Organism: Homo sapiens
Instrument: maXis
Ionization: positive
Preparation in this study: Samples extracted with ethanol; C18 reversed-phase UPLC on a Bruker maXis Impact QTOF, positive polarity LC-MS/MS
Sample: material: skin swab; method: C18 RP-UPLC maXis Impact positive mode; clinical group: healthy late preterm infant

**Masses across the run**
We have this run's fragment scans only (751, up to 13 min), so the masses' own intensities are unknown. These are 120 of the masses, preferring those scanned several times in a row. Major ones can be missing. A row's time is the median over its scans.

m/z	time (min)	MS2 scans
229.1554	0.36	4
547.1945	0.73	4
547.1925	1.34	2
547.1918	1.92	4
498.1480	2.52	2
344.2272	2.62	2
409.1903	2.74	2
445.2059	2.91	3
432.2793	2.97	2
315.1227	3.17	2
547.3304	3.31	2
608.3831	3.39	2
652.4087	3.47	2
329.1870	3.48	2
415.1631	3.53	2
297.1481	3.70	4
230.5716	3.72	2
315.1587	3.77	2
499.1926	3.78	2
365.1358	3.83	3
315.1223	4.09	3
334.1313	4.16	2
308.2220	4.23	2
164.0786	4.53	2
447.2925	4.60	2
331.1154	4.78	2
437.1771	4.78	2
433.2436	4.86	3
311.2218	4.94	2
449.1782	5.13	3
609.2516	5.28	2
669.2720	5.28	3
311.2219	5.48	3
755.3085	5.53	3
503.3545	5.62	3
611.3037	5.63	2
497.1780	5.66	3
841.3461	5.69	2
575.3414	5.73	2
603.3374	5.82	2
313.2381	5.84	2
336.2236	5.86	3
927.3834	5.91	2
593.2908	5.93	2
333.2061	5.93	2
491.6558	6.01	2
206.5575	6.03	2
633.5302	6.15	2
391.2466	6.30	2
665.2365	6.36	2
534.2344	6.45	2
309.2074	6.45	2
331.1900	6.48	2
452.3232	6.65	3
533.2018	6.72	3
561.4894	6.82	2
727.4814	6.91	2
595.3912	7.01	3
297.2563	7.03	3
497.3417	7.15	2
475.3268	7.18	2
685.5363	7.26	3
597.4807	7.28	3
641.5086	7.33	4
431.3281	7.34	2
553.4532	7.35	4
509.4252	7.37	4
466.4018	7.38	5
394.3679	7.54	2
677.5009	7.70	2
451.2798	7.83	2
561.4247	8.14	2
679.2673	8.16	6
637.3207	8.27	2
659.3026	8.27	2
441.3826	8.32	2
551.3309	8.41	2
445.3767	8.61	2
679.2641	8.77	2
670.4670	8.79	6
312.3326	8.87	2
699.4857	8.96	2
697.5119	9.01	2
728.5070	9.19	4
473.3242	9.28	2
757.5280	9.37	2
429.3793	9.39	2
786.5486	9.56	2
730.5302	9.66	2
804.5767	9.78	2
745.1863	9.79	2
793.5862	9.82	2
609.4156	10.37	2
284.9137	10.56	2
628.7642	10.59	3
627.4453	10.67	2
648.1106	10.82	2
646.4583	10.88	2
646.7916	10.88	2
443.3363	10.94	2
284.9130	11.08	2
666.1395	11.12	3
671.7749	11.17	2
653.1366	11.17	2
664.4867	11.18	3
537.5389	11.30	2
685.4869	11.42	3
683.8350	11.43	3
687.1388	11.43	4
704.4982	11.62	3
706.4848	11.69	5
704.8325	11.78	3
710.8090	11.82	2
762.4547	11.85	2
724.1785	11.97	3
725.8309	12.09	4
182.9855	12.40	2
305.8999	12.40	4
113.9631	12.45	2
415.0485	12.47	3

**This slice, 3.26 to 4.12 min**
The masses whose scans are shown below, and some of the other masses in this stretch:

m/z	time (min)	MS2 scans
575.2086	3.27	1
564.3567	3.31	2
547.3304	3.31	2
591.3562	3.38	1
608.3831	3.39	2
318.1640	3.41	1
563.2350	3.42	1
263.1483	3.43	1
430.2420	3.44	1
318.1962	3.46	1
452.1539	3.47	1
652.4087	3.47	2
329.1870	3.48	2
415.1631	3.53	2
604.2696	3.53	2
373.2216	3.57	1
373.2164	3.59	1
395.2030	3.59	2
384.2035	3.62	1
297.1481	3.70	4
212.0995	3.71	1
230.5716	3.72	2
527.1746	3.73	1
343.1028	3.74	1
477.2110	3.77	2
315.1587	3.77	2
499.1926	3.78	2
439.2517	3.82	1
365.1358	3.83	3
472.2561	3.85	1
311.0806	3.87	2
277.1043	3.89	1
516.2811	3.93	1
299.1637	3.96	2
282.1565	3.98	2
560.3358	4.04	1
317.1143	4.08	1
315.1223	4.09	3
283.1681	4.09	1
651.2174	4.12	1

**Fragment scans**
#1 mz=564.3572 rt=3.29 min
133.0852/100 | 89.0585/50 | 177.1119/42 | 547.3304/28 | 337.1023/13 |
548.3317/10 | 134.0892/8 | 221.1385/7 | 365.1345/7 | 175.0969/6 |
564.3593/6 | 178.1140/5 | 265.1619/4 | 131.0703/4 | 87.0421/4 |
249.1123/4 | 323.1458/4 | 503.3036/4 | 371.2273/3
[M+NH4]+ of C24H50O13. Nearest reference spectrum dodecaethylene glycol, OCCOCCOCCOCCOCCOCCOCCOCCOCCOCCOCCOCCO; the fit is partial, so an isomer is as likely.
Peak assignments:
- 87.0421: C4H7O2+
- 89.0585: C4H9O2+
- 131.0703: C6H11O3+
- 133.0852: C6H13O3+
- 175.0969: C8H15O4+
- 177.1119: C8H17O4+
- 221.1385: C10H21O5+
- 265.1619: C12H25O6+
- 503.3036: C22H47O12+ loss of C2H7NO
- 547.3304: C24H51O13+ loss of NH3
- 564.3593: precursor

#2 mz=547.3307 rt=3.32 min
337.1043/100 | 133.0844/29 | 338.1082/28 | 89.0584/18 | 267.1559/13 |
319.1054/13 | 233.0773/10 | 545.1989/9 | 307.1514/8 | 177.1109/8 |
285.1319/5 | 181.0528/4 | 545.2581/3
Comes out with scan 1, and together they fit one molecule, C24H50O13, as [M+NH4]+ there and [M+H]+ here. That would make the ion C24H51O13+.

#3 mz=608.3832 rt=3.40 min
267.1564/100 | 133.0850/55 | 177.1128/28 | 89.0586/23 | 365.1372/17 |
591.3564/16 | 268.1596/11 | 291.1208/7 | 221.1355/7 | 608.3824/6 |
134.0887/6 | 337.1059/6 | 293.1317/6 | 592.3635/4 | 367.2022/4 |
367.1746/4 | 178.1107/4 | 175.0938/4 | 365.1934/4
[M+NH4]+ of C26H54O14, probably HO-PEG13-OH, OCCOCCOCCOCCOCCOCCOCCOCCOCCOCCOCCOCCOCCO. (p = 0.72). Likely class: Organooxygen compounds.
Structure candidates for C26H54O14 [M+NH4]+, most likely first:
- HO-PEG13-OH, OCCOCCOCCOCCOCCOCCOCCOCCOCCOCCOCCOCCOCCO 0.72
- not listed 0.28
Peak assignments:
- 89.0586: C4H9O2+ from *CCOCCO
- 133.0850: C6H13O3+ from *CCOCCOCCO
- 177.1128: C8H17O4+ from *CCOCCOCCOCCO
- 221.1355: C10H21O5+ from *CCOCCOCCOCCOCCO
- 267.1564: C15H23O4+
- 291.1208: C16H19O5+
- 591.3564: C26H55O14+ loss of NH3
- 608.3824: precursor

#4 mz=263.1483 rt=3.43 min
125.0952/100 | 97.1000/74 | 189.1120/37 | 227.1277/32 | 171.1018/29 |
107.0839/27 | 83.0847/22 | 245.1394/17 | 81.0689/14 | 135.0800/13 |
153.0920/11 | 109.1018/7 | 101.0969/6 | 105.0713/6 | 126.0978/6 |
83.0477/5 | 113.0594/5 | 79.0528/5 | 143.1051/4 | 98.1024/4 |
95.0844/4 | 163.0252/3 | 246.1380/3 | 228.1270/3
[M+H]+ of C12H22O6. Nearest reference: MG 9:1;O2; the fit is partial. The places of the oxygens and of any double bond are not determined.
Peak assignments:
- 79.0528: C6H7+
- 81.0689: C6H9+ loss of C6H14O6
- 83.0477: C5H7O+ loss of C7H16O5
- 83.0847: C6H11+ loss of C6H12O6
- 95.0844: C7H11+ loss of C5H12O6
- 97.1000: C7H13+ loss of C5H10O6
- 107.0839: C8H11+
- 109.1018: C8H13+ loss of C4H10O6
- 125.0952: C8H13O+ loss of C4H10O5
- 135.0800: C9H11O+
- 143.1051: C8H15O2+ loss of C4H8O4
- 153.0920: C9H13O2+
- 171.1018: C9H15O3+ loss of C3H8O3
- 189.1120: C9H17O4+ loss of C3H6O2
- 227.1277: C12H19O4+ loss of 2 H2O
- 245.1394: C12H21O5+ loss of H2O

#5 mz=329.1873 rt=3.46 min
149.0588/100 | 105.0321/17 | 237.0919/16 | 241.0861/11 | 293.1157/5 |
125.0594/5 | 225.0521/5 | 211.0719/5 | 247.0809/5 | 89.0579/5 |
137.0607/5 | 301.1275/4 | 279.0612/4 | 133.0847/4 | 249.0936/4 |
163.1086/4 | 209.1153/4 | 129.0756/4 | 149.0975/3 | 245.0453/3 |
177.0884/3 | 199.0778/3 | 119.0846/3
Formula candidates: C19H25N2O3+, score 0.39. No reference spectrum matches.

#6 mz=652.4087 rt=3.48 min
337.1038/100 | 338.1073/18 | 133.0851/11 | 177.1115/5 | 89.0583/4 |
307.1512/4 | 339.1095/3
Best ion formula, uncertain: C28H62NO15+.

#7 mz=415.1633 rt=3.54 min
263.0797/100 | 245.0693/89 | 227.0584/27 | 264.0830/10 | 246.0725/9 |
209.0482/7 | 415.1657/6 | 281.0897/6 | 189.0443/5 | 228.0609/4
Best ion formula, uncertain: C19H27O10+. Possibly formed in the source. Much of the strong signal is not assigned to this ion.

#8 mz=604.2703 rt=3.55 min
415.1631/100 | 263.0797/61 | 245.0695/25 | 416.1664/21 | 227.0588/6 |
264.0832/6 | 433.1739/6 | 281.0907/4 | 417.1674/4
Likely formula C30H39N5O7 ([M+Na]+, ion C30H39N5NaO7+). This ion alone may not settle the call. (p = 0.71)

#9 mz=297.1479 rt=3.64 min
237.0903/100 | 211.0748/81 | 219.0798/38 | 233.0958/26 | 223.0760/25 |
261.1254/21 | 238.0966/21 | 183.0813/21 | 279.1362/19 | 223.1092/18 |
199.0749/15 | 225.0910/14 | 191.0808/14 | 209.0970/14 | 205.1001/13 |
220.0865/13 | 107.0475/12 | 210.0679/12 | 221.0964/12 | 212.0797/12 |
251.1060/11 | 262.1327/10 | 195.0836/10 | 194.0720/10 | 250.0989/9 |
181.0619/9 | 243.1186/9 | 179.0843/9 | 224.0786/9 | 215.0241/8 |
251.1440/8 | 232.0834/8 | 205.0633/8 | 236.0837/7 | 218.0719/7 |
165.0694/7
Ion formula C19H21O3+; adduct and structure open. (p = 1.00).
Peak assignments:
- 107.0475: C7H7O+ loss of C12H14O2
- 165.0694: C13H9+ loss of C6H12O3
- 179.0843: C14H11+ loss of C5H10O3
- 181.0619: C13H9O+ loss of C6H12O2
- 183.0813: C13H11O+ loss of C6H10O2
- 199.0749: C13H11O2+ loss of C6H10O
- 205.1001: C16H13+ loss of C3H8O3
- 209.0970: C15H13O+ loss of C4H8O2
- 211.0748: C14H11O2+ loss of C5H10O
- 219.0798: C16H11O+
- 221.0964: C16H13O+ loss of C3H8O2
- 223.0760: C15H11O2+ loss of C4H10O
- 223.1092: C16H15O+ loss of C3H6O2
- 225.0910: C15H13O2+ loss of C4H8O
- 233.0958: C17H13O+
- 237.0903: C16H13O2+ loss of C3H8O
- 243.1186: C19H15+ loss of 3 H2O
- 251.1060: C17H15O2+ loss of C2H6O
- 251.1440: C18H19O+ loss of CH2O2
- 261.1254: C19H17O+ loss of 2 H2O
- 279.1362: C19H19O2+ loss of H2O

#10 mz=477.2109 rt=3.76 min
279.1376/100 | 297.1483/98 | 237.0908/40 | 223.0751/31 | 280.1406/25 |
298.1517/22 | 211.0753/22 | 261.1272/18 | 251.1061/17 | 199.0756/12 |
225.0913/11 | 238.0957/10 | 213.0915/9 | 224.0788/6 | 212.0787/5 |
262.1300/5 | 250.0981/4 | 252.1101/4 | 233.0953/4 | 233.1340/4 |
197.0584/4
Likely formula C25H32O9 ([M+H]+, ion C25H33O9+). (p = 0.99).
Peak assignments:
- 199.0756: C13H11O2+
- 211.0753: C14H11O2+
- 213.0915: C14H13O2+
- 223.0751: C15H11O2+
- 225.0913: C15H13O2+
- 237.0908: C16H13O2+
- 251.1061: C17H15O2+
- 261.1272: C19H17O+
- 279.1376: C19H19O2+ loss of C6H14O7
- 297.1483: C19H21O3+ loss of C6H12O6

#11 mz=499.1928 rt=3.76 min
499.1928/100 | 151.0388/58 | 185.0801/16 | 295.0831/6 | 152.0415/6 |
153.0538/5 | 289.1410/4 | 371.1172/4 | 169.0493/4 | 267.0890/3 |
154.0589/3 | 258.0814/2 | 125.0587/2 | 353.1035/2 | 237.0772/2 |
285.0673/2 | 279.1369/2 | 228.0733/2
Appears at about the same time as scan 10, and the two masses fit one molecule, C25H32O9, as [M+H]+ there and [M+Na]+ here. So this ion is probably C25H32NaO9+.
Peak assignments:
- 151.0388: C8H7O3+
- 153.0538: C8H9O3+
- 169.0493: C8H9O4+
- 185.0801: C9H13O4+
- 295.0831: C14H15O7+

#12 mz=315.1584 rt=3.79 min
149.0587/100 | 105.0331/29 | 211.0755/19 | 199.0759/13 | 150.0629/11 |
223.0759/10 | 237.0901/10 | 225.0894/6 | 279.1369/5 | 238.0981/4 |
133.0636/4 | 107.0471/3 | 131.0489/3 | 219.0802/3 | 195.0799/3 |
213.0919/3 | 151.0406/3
Likely formula C19H22O4 ([M+H]+, ion C19H23O4+). (p = 0.94).
Peak assignments:
- 105.0331: C7H5O+
- 149.0587: C9H9O2+ loss of C10H14O2
- 199.0759: C13H11O2+ loss of C6H12O2
- 211.0755: C14H11O2+ loss of C5H12O2
- 225.0894: C15H13O2+ loss of C4H10O2
- 237.0901: C16H13O2+
- 279.1369: C19H19O2+ loss of 2 H2O

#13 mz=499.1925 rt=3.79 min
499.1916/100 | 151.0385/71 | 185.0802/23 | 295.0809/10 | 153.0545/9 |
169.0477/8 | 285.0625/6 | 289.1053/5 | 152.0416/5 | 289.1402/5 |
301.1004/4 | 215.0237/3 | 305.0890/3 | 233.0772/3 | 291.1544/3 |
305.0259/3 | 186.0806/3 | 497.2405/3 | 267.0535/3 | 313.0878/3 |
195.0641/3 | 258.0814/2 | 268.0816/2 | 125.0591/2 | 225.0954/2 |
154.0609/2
Comes out with scan 10, and the two masses fit one molecule, C25H32O9, as [M+H]+ there and [M+Na]+ here. So this ion is probably C25H32NaO9+.
Peak assignments:
- 151.0385: C8H7O3+
- 153.0545: C8H9O3+
- 185.0802: C9H13O4+
- 285.0625: C12H13O8+
- 301.1004: C15H18NaO5+ loss of C10H14O4
- 305.0890: C12H17O9+ loss of C13H15Na
- 499.1916: precursor

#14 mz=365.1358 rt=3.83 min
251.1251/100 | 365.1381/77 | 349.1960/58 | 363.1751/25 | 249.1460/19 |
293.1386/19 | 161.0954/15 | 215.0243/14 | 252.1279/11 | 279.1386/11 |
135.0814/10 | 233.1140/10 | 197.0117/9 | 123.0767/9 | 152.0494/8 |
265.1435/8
Best ion formula, uncertain: C20H22NaO5+. A better scan would help confirm this.

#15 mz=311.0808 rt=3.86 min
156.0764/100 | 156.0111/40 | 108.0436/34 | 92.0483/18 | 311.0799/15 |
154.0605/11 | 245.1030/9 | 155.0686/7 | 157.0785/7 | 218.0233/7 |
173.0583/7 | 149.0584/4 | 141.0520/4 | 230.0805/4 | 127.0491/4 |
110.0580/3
[M+H]+ of C12H14N4O4S, probably Sulfadimethoxine, COc1cc(NS(=O)(=O)c2ccc(N)cc2)nc(OC)n1. (p = 0.79). Likely class: Benzene and substituted derivatives.
Structure candidates for C12H14N4O4S [M+H]+, most likely first:
- Sulfadimethoxine, COc1cc(NS(=O)(=O)c2ccc(N)cc2)nc(OC)n1 0.79
- sulphamoprine, COc1cc(OC)nc(NS(=O)(=O)c2ccc(N)cc2)n1 0.09
- Sulfadoxine, COc1ncnc(NS(=O)(=O)c2ccc(N)cc2)c1OC 0.05
- not listed 0.07
Peak assignments:
- 92.0483: C6H6N+ from *c1ccc(N)cc1
- 108.0436: C6H6NO+
- 149.0584: C9H9O2+ loss of C3H6N4O2S
- 154.0605: C6H8N3O2+ from *Nc1cc(OC)nc(OC)n1
- 155.0686: C8H11O3+ loss of C4H4N4OS
- 156.0111: C6H6NO2S+ from *S(=O)(=O)c1ccc(N)cc1
- 156.0764: C6H10N3O2+ from *Nc1cc(OC)nc(OC)n1
- 218.0233: C6H8N3O4S+ from *S(=O)(=O)Nc1cc(OC)nc(OC)n1
- 245.1030: C12H13N4O2+ loss of H2O2S
- 311.0799: precursor

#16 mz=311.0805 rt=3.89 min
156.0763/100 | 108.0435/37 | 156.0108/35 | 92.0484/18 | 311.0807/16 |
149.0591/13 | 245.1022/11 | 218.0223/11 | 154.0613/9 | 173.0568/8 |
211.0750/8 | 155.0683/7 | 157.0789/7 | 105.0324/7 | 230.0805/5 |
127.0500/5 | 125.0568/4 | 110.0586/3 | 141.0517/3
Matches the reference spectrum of Sulfadimethoxine. Formula C12H14N4O4S, ion [M+H]+, structure COc1cc(NS(=O)(=O)c2ccc(N)cc2)nc(OC)n1. The spectrum does not separate it from Sulfadoxine (COc1ncnc(NS(=O)(=O)c2ccc(N)cc2)c1OC).
Peak assignments:
- 92.0484: C6H6N+
- 108.0435: C6H6NO+
- 110.0586: C6H8NO+
- 125.0568: C2H9N2O4+ loss of C10H6N2S
- 127.0500: C5H7N2O2+ loss of C7H8N2O2S
- 154.0613: C6H8N3O2+ loss of C6H7NO2S
- 156.0108: C6H6NO2S+ loss of C6H9N3O2
- 156.0763: C6H10N3O2+ loss of C6H5NO2S
- 218.0223: C6H8N3O4S+ loss of C6H7N
- 245.1022: C12H13N4O2+ loss of H2O2S
- 311.0807: precursor

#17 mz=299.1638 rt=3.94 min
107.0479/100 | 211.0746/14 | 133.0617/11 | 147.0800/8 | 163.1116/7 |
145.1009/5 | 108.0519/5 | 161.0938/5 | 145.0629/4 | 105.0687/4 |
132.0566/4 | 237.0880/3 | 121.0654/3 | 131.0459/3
Ion formula C19H23O3+; adduct and structure open. (p = 1.00).
Peak assignments:
- 105.0687: C8H9+ loss of C11H14O3
- 107.0479: C7H7O+ loss of C12H16O2
- 145.0629: C10H9O+ loss of C9H14O2
- 145.1009: C11H13+ loss of C8H10O3
- 147.0800: C10H11O+ loss of C9H12O2
- 161.0938: C11H13O+ loss of C8H10O2
- 163.1116: C11H15O+ loss of C8H8O2
- 211.0746: C14H11O2+ loss of C5H12O

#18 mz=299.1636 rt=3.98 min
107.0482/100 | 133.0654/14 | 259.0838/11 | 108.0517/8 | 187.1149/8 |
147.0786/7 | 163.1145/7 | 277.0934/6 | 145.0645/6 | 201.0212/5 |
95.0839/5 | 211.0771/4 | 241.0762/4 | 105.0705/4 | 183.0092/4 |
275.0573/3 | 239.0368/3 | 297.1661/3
Ion formula C19H23O3+; adduct and structure open. A better scan would help confirm this. (p = 0.98).
Peak assignments:
- 95.0839: C7H11+
- 105.0705: C8H9+ loss of C11H14O3
- 107.0482: C7H7O+ loss of C12H16O2
- 133.0654: C9H9O+ loss of C10H14O2
- 145.0645: C10H9O+ loss of C9H14O2
- 147.0786: C10H11O+ loss of C9H12O2

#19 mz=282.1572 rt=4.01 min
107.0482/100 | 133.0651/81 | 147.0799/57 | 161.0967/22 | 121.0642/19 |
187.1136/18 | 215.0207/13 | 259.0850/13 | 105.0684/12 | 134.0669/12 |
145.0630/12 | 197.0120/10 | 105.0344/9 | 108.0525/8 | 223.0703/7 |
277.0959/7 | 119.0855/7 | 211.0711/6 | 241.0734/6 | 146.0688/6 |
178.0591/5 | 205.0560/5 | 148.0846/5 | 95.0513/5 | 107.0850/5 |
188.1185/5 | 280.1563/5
No confident formula. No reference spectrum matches.

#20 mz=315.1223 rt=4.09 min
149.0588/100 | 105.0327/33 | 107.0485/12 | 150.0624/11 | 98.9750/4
Tentatively Diethylene glycol dibenzoate, O=C(OCCOCCOC(=O)c1ccccc1)c1ccccc1 (C18H18O5, [M+H]+). (p = 0.55).
Structure candidates for C18H18O5 [M+H]+, most likely first:
- Diethylene glycol dibenzoate, O=C(OCCOCCOC(=O)c1ccccc1)c1ccccc1 0.55
- not listed 0.45
Peak assignments:
- 105.0327: C7H5O+
- 107.0485: C7H7O+
- 149.0588: C9H9O2+ loss of C9H10O3

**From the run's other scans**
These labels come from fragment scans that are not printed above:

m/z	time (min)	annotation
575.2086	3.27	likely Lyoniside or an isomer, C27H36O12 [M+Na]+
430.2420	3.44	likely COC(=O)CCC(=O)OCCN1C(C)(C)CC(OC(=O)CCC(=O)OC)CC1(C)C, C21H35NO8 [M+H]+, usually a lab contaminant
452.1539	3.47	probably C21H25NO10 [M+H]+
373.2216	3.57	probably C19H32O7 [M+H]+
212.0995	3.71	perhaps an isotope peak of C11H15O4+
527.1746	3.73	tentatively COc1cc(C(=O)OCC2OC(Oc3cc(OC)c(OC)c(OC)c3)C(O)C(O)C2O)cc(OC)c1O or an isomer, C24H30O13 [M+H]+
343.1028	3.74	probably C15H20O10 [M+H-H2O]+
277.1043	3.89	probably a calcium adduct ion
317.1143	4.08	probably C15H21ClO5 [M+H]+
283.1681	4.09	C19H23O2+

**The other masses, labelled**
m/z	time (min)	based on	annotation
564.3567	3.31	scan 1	tentatively dodecaethylene glycol or an isomer, C24H50O13 [M+NH4]+, usually a lab contaminant
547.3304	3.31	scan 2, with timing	probably [M+H]+ of the molecule that gives 564.3567 (tentatively dodecaethylene glycol or an isomer), usually a lab contaminant
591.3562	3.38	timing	probably [M+H]+ of the molecule that gives 608.3831 (likely HO-PEG13-OH), usually a lab contaminant
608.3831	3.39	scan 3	likely HO-PEG13-OH, C26H54O14 [M+NH4]+, usually a lab contaminant
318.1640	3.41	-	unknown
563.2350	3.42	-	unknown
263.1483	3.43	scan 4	tentatively MG 9:1;O2 or an isomer, C12H22O6 [M+H]+
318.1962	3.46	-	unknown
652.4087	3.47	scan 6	tentatively C28H62NO15+
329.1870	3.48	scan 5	unknown
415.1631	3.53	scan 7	tentatively C19H27O10+ (the spectrum may be mixed)
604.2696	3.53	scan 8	probably C30H39N5O7 [M+Na]+
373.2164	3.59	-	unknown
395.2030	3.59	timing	probably [M+Na]+ of the molecule that gives 373.2216 (C19H32O7)
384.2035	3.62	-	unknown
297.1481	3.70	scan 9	C19H21O3+
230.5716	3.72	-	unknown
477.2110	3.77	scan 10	probably C25H32O9 [M+H]+
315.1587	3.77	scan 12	probably C19H22O4 [M+H]+
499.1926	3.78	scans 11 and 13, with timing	probably [M+Na]+ of the molecule that gives 477.2110 (C25H32O9)
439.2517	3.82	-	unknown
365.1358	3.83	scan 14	tentatively C20H22NaO5+
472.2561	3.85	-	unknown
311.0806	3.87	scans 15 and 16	likely Sulfadimethoxine, C12H14N4O4S [M+H]+, often an added standard
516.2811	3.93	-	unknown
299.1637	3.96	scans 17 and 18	C19H23O3+
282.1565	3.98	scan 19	unknown
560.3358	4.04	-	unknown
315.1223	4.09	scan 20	tentatively Diethylene glycol dibenzoate, C18H18O5 [M+H]+, usually a lab contaminant
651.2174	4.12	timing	probably [2M+Na]+ of the molecule that gives 315.1223 (tentatively Diethylene glycol dibenzoate), usually a lab contaminant

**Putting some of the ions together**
- At 3.31 min, 2 masses probably come from one molecule, tentatively dodecaethylene glycol or an isomer (C24H50O13), usually a lab contaminant: 564.3567 [M+NH4]+ and 547.3304 [M+H]+.
- At 3.39 min, 2 masses probably come from one molecule, likely HO-PEG13-OH (C26H54O14), usually a lab contaminant: 608.3831 [M+NH4]+ and 591.3562 [M+H]+.
- At 3.57 min, 2 masses probably come from one molecule, C19H32O7: 373.2216 [M+H]+ and 395.2030 [M+Na]+.
- At 3.77 min, 2 masses probably come from one molecule, C25H32O9: 477.2110 [M+H]+ and 499.1926 [M+Na]+.
- At 4.09 min, 2 masses probably come from one molecule, tentatively Diethylene glycol dibenzoate (C18H18O5), usually a lab contaminant: 315.1223 [M+H]+ and 651.2174 [2M+Na]+.